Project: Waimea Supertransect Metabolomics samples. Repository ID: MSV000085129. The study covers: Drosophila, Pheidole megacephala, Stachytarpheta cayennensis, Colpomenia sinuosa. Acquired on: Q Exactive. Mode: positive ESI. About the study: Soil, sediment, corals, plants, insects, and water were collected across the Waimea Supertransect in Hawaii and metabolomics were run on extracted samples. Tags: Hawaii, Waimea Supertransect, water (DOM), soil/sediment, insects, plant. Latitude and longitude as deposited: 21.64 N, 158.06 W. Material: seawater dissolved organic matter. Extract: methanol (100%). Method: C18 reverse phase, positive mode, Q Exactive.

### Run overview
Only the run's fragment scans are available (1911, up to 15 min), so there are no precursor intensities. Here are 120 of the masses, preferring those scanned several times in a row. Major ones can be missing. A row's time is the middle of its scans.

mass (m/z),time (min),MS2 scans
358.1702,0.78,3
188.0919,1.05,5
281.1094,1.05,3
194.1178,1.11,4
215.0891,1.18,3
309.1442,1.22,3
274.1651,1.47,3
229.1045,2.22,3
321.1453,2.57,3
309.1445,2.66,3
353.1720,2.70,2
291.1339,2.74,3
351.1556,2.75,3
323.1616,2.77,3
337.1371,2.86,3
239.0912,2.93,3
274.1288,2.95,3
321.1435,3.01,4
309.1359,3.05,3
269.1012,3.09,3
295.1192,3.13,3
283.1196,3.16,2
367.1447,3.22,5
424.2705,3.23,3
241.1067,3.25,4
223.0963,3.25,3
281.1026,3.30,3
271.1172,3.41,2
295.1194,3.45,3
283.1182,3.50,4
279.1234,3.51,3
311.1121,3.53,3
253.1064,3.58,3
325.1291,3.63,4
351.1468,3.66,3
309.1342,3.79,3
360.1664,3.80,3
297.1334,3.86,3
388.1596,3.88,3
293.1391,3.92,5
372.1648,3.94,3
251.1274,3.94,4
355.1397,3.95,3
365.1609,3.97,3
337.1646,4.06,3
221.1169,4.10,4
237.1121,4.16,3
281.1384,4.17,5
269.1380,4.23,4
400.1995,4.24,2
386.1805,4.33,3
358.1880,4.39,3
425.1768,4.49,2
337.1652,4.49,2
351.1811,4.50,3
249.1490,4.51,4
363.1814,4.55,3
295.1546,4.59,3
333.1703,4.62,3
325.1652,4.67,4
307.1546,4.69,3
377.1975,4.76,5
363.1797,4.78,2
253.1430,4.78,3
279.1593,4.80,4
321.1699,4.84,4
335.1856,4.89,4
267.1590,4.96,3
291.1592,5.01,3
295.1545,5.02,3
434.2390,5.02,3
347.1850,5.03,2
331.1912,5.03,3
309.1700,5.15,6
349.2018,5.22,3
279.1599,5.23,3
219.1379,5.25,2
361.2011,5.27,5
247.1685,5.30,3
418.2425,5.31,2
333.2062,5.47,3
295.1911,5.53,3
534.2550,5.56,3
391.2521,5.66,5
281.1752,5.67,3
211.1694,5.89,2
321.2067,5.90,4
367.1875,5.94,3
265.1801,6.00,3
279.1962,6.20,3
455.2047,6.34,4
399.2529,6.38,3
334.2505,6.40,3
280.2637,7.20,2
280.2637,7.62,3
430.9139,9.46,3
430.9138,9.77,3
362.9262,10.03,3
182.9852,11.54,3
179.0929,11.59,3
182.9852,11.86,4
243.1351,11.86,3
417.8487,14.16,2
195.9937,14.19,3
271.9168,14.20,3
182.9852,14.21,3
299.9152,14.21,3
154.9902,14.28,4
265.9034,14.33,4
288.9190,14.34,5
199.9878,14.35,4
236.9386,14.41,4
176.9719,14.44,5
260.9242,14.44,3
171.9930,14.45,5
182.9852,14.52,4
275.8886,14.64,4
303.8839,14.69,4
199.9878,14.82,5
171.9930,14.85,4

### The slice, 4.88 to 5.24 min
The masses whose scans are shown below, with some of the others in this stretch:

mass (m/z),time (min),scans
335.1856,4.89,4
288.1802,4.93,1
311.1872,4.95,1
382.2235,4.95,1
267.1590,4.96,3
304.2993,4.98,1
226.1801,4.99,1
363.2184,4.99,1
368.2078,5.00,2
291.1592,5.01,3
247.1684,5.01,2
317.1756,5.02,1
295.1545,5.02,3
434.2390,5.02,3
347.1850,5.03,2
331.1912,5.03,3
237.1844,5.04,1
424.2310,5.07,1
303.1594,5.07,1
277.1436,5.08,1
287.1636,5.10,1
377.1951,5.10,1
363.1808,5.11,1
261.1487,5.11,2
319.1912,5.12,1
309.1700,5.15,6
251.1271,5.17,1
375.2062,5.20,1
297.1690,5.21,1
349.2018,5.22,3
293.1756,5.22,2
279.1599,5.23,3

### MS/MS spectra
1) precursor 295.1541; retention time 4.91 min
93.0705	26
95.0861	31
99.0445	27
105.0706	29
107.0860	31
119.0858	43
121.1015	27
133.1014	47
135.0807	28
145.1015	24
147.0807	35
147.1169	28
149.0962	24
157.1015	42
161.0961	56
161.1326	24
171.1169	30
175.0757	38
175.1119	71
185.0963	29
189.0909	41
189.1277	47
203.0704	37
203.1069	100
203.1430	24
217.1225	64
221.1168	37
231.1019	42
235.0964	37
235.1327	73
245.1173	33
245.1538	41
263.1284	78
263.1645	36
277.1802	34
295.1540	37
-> The ion is C16H23O5+.
Fragment ions: m/z 93.0705 C7H9+; m/z 95.0861 C7H11+; m/z 99.0445 C5H7O2+; m/z 105.0706 C8H9+; m/z 107.0860 C8H11+; m/z 119.0858 C9H11+; m/z 121.1015 C9H13+; m/z 133.1014 C10H13+; m/z 135.0807 C9H11O+; m/z 145.1015 C11H13+; m/z 147.0807 C10H11O+; m/z 147.1169 C11H15+; m/z 149.0962 C10H13O+; m/z 157.1015 C12H13+; m/z 161.0961 C11H13O+; m/z 161.1326 C12H17+; m/z 171.1169 C13H15+; m/z 175.0757 C11H11O2+; m/z 175.1119 C12H15O+; m/z 185.0963 C13H13O+; m/z 189.0909 C12H13O2+; m/z 189.1277 C13H17O+; m/z 203.1069 C13H15O2+; m/z 203.1430 C14H19O+; m/z 217.1225 C14H17O2+; m/z 231.1019 C14H15O3+; m/z 235.0964 C13H15O4+; m/z 235.1327 C14H19O3+; m/z 245.1173 C15H17O3+; m/z 263.1284 C15H19O4+; m/z 295.1540 C16H23O5+ (precursor)

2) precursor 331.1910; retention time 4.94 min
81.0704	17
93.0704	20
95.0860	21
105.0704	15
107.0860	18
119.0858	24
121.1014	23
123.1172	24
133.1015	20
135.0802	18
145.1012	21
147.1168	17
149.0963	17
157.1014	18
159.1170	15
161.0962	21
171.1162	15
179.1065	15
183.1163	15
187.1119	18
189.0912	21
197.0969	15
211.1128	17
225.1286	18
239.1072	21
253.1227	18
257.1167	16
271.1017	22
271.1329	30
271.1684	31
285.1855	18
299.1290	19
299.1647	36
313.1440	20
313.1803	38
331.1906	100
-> The ion is C20H27O4+.
Fragment ions: m/z 81.0704 C6H9+; m/z 93.0704 C7H9+; m/z 95.0860 C7H11+; m/z 105.0704 C8H9+; m/z 107.0860 C8H11+; m/z 119.0858 C9H11+; m/z 121.1014 C9H13+; m/z 123.1172 C9H15+; m/z 133.1015 C10H13+; m/z 135.0802 C9H11O+; m/z 145.1012 C11H13+; m/z 147.1168 C11H15+; m/z 149.0963 C10H13O+; m/z 157.1014 C12H13+; m/z 159.1170 C12H15+; m/z 161.0962 C11H13O+; m/z 179.1065 C11H15O2+; m/z 187.1119 C13H15O+; m/z 189.0912 C12H13O2+; m/z 197.0969 C14H13O+; m/z 211.1128 C15H15O+; m/z 225.1286 C16H17O+; m/z 253.1227 C17H17O2+; m/z 271.1329 C17H19O3+; m/z 285.1855 C19H25O2+; m/z 299.1647 C19H23O3+; m/z 313.1803 C20H25O3+; m/z 331.1906 C20H27O4+ (precursor)

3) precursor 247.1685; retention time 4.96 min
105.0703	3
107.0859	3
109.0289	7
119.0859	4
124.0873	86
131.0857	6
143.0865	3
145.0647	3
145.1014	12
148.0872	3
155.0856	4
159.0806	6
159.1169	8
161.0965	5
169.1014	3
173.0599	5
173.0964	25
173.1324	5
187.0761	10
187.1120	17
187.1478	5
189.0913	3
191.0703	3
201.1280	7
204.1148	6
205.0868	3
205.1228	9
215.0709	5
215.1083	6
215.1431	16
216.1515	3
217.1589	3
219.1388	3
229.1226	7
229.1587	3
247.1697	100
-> The ion is C16H23O2+.

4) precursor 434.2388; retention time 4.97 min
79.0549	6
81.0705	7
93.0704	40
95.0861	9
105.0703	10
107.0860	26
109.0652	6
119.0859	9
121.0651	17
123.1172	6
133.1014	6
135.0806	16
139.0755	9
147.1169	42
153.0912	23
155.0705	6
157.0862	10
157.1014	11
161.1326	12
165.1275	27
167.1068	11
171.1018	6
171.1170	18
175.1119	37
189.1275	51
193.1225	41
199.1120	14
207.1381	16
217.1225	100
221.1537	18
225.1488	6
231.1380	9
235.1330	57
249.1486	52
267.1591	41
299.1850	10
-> Formula candidates: C20H36NO9+ 0.85. Top candidate: [M+NH4]+ of C20H32O9. If C20H36NO9+: peaks explained: 267.1591 C15H23O4+, 235.1330 C14H19O3+, 231.1380 C15H19O2+, 225.1488 C13H21O3+, 221.1537 C14H21O2+, 217.1225 C14H17O2+, 207.1381 C13H19O2+, 199.1120 C14H15O+, 193.1225 C12H17O2+, 189.1275 C13H17O+, 175.1119 C12H15O+, 171.1170 C13H15+, 171.1018 C9H15O3+, 167.1068 C10H15O2+, 165.1275 C11H17O+, 161.1326 C12H17+, 157.1014 C12H13+, 157.0862 C8H13O3+, 155.0705 C8H11O3+, 153.0912 C9H13O2+, 147.1169 C11H15+, 139.0755 C8H11O2+, 135.0806 C9H11O+, 133.1014 C10H13+, 123.1172 C9H15+, 121.0651 C8H9O+, 119.0859 C9H11+, 109.0652 C7H9O+, 107.0860 C8H11+, 105.0703 C8H9+, 95.0861 C7H11+, 93.0704 C7H9+, 81.0705 C6H9+, 79.0549 C6H7+. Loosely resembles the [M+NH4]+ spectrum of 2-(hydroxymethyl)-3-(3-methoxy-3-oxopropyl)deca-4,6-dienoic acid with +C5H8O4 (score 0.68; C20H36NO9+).

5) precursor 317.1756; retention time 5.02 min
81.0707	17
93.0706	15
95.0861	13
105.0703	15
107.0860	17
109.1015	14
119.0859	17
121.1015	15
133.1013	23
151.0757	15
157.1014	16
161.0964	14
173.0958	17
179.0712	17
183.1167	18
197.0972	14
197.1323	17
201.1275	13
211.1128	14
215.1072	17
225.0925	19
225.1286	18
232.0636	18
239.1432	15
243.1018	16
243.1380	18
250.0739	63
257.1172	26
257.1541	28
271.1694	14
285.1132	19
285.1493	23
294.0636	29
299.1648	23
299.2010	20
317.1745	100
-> The ion is C19H25O4+.
Fragment ions: m/z 81.0707 C6H9+; m/z 93.0706 C7H9+; m/z 95.0861 C7H11+; m/z 105.0703 C8H9+; m/z 107.0860 C8H11+; m/z 109.1015 C8H13+; m/z 119.0859 C9H11+; m/z 121.1015 C9H13+; m/z 133.1013 C10H13+; m/z 151.0757 C9H11O2+; m/z 157.1014 C12H13+; m/z 161.0964 C11H13O+; m/z 179.0712 C10H11O3+; m/z 183.1167 C14H15+; m/z 197.0972 C14H13O+; m/z 197.1323 C15H17+; m/z 201.1275 C14H17O+; m/z 211.1128 C15H15O+; m/z 215.1072 C14H15O2+; m/z 225.1286 C16H17O+; m/z 239.1432 C17H19O+; m/z 243.1018 C15H15O3+; m/z 243.1380 C16H19O2+; m/z 257.1172 C16H17O3+; m/z 257.1541 C17H21O2+; m/z 271.1694 C18H23O2+; m/z 285.1493 C18H21O3+; m/z 299.1648 C19H23O3+; m/z 317.1745 C19H25O4+ (precursor)

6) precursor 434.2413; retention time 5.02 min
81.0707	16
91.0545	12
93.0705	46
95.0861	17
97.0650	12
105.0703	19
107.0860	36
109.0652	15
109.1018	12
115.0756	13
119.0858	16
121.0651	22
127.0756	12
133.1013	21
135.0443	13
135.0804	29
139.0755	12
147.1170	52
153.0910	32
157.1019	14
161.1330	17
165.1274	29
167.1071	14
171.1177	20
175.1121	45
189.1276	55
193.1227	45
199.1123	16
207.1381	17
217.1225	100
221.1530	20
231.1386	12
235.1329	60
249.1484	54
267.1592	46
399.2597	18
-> Low-mass fragments fit 171.1177 C13H15+, 161.1330 C12H17+, 157.1019 C12H13+, 147.1170 C11H15+, 133.1013 C10H13+, 121.0651 C8H9O+, 119.0858 C9H11+, 109.1018 C8H13+, 109.0652 C7H9O+, 107.0860 C8H11+, 105.0703 C8H9+, 97.0650 C6H9O+, 95.0861 C7H11+, 93.0705 C7H9+, 91.0545 C7H7+, 81.0707 C6H9+. Formula candidates: C19H37N3O6P+ 0.28.

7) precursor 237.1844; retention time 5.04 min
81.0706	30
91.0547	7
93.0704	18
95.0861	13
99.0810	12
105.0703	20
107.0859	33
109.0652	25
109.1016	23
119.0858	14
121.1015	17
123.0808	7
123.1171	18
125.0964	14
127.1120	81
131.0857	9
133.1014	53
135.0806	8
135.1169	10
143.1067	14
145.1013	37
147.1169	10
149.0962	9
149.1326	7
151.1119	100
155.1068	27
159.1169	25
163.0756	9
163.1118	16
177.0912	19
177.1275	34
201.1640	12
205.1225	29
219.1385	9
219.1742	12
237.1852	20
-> C15H25O2+; most likely C15H24O2 as [M+H]+. No structure assigned.
Fragment ions: m/z 81.0706 C6H9+; m/z 91.0547 C7H7+; m/z 93.0704 C7H9+; m/z 95.0861 C7H11+; m/z 99.0810 C6H11O+; m/z 105.0703 C8H9+; m/z 107.0859 C8H11+; m/z 109.0652 C7H9O+; m/z 109.1016 C8H13+; m/z 119.0858 C9H11+; m/z 121.1015 C9H13+; m/z 123.0808 C8H11O+; m/z 123.1171 C9H15+; m/z 125.0964 C8H13O+; m/z 127.1120 C8H15O+; m/z 133.1014 C10H13+; m/z 135.0806 C9H11O+; m/z 135.1169 C10H15+; m/z 143.1067 C8H15O2+; m/z 147.1169 C11H15+; m/z 149.0962 C10H13O+; m/z 149.1326 C11H17+; m/z 151.1119 C10H15O+; m/z 155.1068 C9H15O2+; m/z 159.1169 C12H15+; m/z 163.1118 C11H15O+; m/z 177.1275 C12H17O+; m/z 201.1640 C15H21+; m/z 219.1742 C15H23O+; m/z 237.1852 C15H25O2+ (precursor)

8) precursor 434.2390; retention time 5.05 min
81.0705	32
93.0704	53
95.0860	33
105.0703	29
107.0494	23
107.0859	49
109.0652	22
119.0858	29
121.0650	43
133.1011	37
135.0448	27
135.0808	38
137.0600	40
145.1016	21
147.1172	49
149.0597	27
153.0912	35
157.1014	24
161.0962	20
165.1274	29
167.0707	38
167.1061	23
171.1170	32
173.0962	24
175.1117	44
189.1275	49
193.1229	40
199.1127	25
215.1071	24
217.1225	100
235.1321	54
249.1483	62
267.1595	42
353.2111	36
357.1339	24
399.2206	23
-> Low-mass fragments fit 171.1170 C13H15+, 157.1014 C12H13+, 147.1172 C11H15+, 145.1016 C11H13+, 133.1011 C10H13+, 119.0858 C9H11+, 109.0652 C7H9O+, 107.0859 C8H11+, 107.0494 C7H7O+, 105.0703 C8H9+, 95.0860 C7H11+, 93.0704 C7H9+, 81.0705 C6H9+.

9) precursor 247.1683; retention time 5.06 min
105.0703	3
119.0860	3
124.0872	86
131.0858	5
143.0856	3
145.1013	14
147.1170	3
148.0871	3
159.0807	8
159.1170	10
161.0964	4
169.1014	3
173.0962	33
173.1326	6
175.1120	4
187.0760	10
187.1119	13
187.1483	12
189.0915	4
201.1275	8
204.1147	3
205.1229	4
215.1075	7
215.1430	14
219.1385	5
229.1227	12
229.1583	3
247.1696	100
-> The ion is C16H23O2+.

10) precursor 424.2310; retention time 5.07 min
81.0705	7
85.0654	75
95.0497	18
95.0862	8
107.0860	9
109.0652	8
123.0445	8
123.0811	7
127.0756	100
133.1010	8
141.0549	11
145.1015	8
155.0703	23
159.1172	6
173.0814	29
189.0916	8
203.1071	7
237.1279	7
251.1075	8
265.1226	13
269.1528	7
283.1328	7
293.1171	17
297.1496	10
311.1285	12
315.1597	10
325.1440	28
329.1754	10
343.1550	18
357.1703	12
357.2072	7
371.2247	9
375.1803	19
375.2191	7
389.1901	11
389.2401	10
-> Tentative composition C22H34NO7+. This scan alone may not settle the call.
Fragment ions: m/z 81.0705 C6H9+; m/z 85.0654 C5H9O+; m/z 95.0497 C6H7O+; m/z 95.0862 C7H11+; m/z 107.0860 C8H11+; m/z 109.0652 C7H9O+; m/z 123.0445 C7H7O2+; m/z 123.0811 C8H11O+; m/z 127.0756 C7H11O2+; m/z 133.1010 C10H13+; m/z 141.0549 C7H9O3+; m/z 145.1015 C11H13+; m/z 155.0703 C8H11O3+; m/z 159.1172 C12H15+; m/z 173.0814 C8H13O4+; m/z 189.0916 C12H13O2+; m/z 203.1071 C13H15O2+; m/z 293.1171 C19H17O3+; m/z 297.1496 C19H21O3+; m/z 311.1285 C19H19O4+; m/z 315.1597 C19H23O4+; m/z 325.1440 C20H21O4+; m/z 329.1754 C20H25O4+; m/z 343.1550 C20H23O5+; m/z 357.1703 C21H25O5+; m/z 375.1803 C21H27O6+

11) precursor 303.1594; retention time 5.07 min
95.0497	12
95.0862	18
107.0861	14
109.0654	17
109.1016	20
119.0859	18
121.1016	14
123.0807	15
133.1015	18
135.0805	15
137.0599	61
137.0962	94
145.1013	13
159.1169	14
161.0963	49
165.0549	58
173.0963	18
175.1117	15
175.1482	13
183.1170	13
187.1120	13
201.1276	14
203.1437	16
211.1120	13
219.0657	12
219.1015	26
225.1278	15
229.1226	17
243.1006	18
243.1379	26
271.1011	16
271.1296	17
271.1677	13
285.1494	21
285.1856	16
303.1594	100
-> The ion is C18H23O4+.
Fragment ions: m/z 95.0497 C6H7O+; m/z 95.0862 C7H11+; m/z 107.0861 C8H11+; m/z 109.0654 C7H9O+; m/z 109.1016 C8H13+; m/z 119.0859 C9H11+; m/z 121.1016 C9H13+; m/z 123.0807 C8H11O+; m/z 133.1015 C10H13+; m/z 135.0805 C9H11O+; m/z 137.0599 C8H9O2+; m/z 137.0962 C9H13O+; m/z 145.1013 C11H13+; m/z 159.1169 C12H15+; m/z 161.0963 C11H13O+; m/z 165.0549 C9H9O3+; m/z 173.0963 C12H13O+; m/z 175.1117 C12H15O+; m/z 175.1482 C13H19+; m/z 183.1170 C14H15+; m/z 187.1120 C13H15O+; m/z 201.1276 C14H17O+; m/z 203.1437 C14H19O+; m/z 211.1120 C15H15O+; m/z 219.0657 C12H11O4+; m/z 219.1015 C13H15O3+; m/z 225.1278 C16H17O+; m/z 229.1226 C15H17O2+; m/z 243.1379 C16H19O2+; m/z 285.1494 C18H21O3+; m/z 303.1594 C18H23O4+ (precursor)

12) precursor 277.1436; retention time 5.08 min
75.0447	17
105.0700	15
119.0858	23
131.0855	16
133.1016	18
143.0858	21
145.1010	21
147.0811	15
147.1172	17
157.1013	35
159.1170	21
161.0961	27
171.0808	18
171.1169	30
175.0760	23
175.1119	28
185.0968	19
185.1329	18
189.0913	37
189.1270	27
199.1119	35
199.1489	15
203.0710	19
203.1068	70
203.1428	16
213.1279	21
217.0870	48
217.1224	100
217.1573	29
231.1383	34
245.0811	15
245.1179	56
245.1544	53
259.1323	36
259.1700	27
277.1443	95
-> The ion is C16H21O4+.
Fragment ions: m/z 75.0447 C3H7O2+; m/z 105.0700 C8H9+; m/z 119.0858 C9H11+; m/z 131.0855 C10H11+; m/z 133.1016 C10H13+; m/z 143.0858 C11H11+; m/z 145.1010 C11H13+; m/z 147.0811 C10H11O+; m/z 147.1172 C11H15+; m/z 157.1013 C12H13+; m/z 159.1170 C12H15+; m/z 161.0961 C11H13O+; m/z 171.0808 C12H11O+; m/z 171.1169 C13H15+; m/z 175.0760 C11H11O2+; m/z 175.1119 C12H15O+; m/z 185.0968 C13H13O+; m/z 185.1329 C14H17+; m/z 189.0913 C12H13O2+; m/z 199.1119 C14H15O+; m/z 199.1489 C15H19+; m/z 203.0710 C12H11O3+; m/z 203.1068 C13H15O2+; m/z 213.1279 C15H17O+; m/z 217.0870 C13H13O3+; m/z 217.1224 C14H17O2+; m/z 231.1383 C15H19O2+; m/z 245.1179 C15H17O3+; m/z 277.1443 C16H21O4+ (precursor)

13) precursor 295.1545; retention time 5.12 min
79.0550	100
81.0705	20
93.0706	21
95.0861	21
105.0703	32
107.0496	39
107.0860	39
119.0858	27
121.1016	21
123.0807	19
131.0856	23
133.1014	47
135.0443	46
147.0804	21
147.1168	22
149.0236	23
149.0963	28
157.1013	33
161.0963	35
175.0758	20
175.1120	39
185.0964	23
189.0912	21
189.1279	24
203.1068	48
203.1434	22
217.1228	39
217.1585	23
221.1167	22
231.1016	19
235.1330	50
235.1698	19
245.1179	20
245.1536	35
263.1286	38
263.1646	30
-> The ion is C16H23O5+.
Fragment ions: m/z 79.0550 C6H7+; m/z 81.0705 C6H9+; m/z 93.0706 C7H9+; m/z 95.0861 C7H11+; m/z 105.0703 C8H9+; m/z 107.0496 C7H7O+; m/z 107.0860 C8H11+; m/z 119.0858 C9H11+; m/z 121.1016 C9H13+; m/z 123.0807 C8H11O+; m/z 131.0856 C10H11+; m/z 133.1014 C10H13+; m/z 135.0443 C8H7O2+; m/z 147.0804 C10H11O+; m/z 147.1168 C11H15+; m/z 149.0236 C8H5O3+; m/z 149.0963 C10H13O+; m/z 157.1013 C12H13+; m/z 161.0963 C11H13O+; m/z 175.0758 C11H11O2+; m/z 175.1120 C12H15O+; m/z 185.0964 C13H13O+; m/z 189.0912 C12H13O2+; m/z 189.1279 C13H17O+; m/z 203.1068 C13H15O2+; m/z 203.1434 C14H19O+; m/z 217.1228 C14H17O2+; m/z 217.1585 C15H21O+; m/z 231.1016 C14H15O3+; m/z 235.1330 C14H19O3+; m/z 245.1179 C15H17O3+; m/z 263.1286 C15H19O4+

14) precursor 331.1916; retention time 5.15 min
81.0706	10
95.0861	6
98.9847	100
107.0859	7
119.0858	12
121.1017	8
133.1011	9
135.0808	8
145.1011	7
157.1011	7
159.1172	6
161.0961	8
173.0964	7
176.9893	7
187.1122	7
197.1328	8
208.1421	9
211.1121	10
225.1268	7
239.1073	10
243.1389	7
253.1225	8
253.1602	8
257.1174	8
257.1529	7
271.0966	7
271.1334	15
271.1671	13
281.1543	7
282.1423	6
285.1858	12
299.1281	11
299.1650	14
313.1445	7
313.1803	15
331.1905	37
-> The ion is C20H27O4+.

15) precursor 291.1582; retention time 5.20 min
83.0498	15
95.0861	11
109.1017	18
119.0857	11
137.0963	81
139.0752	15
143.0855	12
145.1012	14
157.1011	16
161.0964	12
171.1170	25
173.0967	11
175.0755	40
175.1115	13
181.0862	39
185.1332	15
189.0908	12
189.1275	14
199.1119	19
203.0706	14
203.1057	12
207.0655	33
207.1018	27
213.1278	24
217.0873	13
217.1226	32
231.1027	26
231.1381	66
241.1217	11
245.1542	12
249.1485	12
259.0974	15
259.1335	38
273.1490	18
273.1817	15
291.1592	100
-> The ion is C17H23O4+.
Fragment ions: m/z 83.0498 C5H7O+; m/z 95.0861 C7H11+; m/z 109.1017 C8H13+; m/z 119.0857 C9H11+; m/z 137.0963 C9H13O+; m/z 139.0752 C8H11O2+; m/z 143.0855 C11H11+; m/z 145.1012 C11H13+; m/z 157.1011 C12H13+; m/z 161.0964 C11H13O+; m/z 171.1170 C13H15+; m/z 173.0967 C12H13O+; m/z 175.0755 C11H11O2+; m/z 175.1115 C12H15O+; m/z 181.0862 C10H13O3+; m/z 185.1332 C14H17+; m/z 189.0908 C12H13O2+; m/z 189.1275 C13H17O+; m/z 199.1119 C14H15O+; m/z 203.0706 C12H11O3+; m/z 207.0655 C11H11O4+; m/z 207.1018 C12H15O3+; m/z 213.1278 C15H17O+; m/z 217.0873 C13H13O3+; m/z 217.1226 C14H17O2+; m/z 231.1027 C14H15O3+; m/z 231.1381 C15H19O2+; m/z 245.1542 C16H21O2+; m/z 249.1485 C15H21O3+; m/z 259.1335 C16H19O3+; m/z 273.1490 C17H21O3+; m/z 291.1592 C17H23O4+ (precursor)

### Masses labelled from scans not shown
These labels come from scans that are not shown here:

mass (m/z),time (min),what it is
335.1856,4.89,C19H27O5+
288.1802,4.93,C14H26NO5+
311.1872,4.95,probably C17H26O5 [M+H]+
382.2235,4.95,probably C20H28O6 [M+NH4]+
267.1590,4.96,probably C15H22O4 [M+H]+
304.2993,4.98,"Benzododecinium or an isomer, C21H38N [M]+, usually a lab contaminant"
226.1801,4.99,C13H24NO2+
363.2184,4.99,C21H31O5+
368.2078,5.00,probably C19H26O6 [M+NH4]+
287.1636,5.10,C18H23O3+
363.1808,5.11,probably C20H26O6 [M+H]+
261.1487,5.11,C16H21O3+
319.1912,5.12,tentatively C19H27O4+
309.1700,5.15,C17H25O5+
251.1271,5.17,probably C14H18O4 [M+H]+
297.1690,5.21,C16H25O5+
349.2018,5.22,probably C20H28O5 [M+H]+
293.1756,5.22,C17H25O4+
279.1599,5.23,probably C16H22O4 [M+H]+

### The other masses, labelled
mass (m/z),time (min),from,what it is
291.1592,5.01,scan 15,C17H23O4+
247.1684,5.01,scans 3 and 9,probably C16H23O2+
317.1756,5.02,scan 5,C19H25O4+
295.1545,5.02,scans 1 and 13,C16H23O5+
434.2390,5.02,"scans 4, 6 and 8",unknown
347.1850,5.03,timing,probably [M+H-H2O]+ of the molecule that gives 382.2235 (C20H28O6)
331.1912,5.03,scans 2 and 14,C20H27O4+
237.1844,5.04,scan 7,probably C15H24O2 [M+H]+
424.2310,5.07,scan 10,tentatively C22H34NO7+
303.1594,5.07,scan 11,C18H23O4+
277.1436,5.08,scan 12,C16H21O4+
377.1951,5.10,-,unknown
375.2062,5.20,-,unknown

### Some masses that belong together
- At 4.95 min, 2 masses probably come from one molecule, C20H28O6: 382.2235 [M+NH4]+ and 347.1850 [M+H-H2O]+.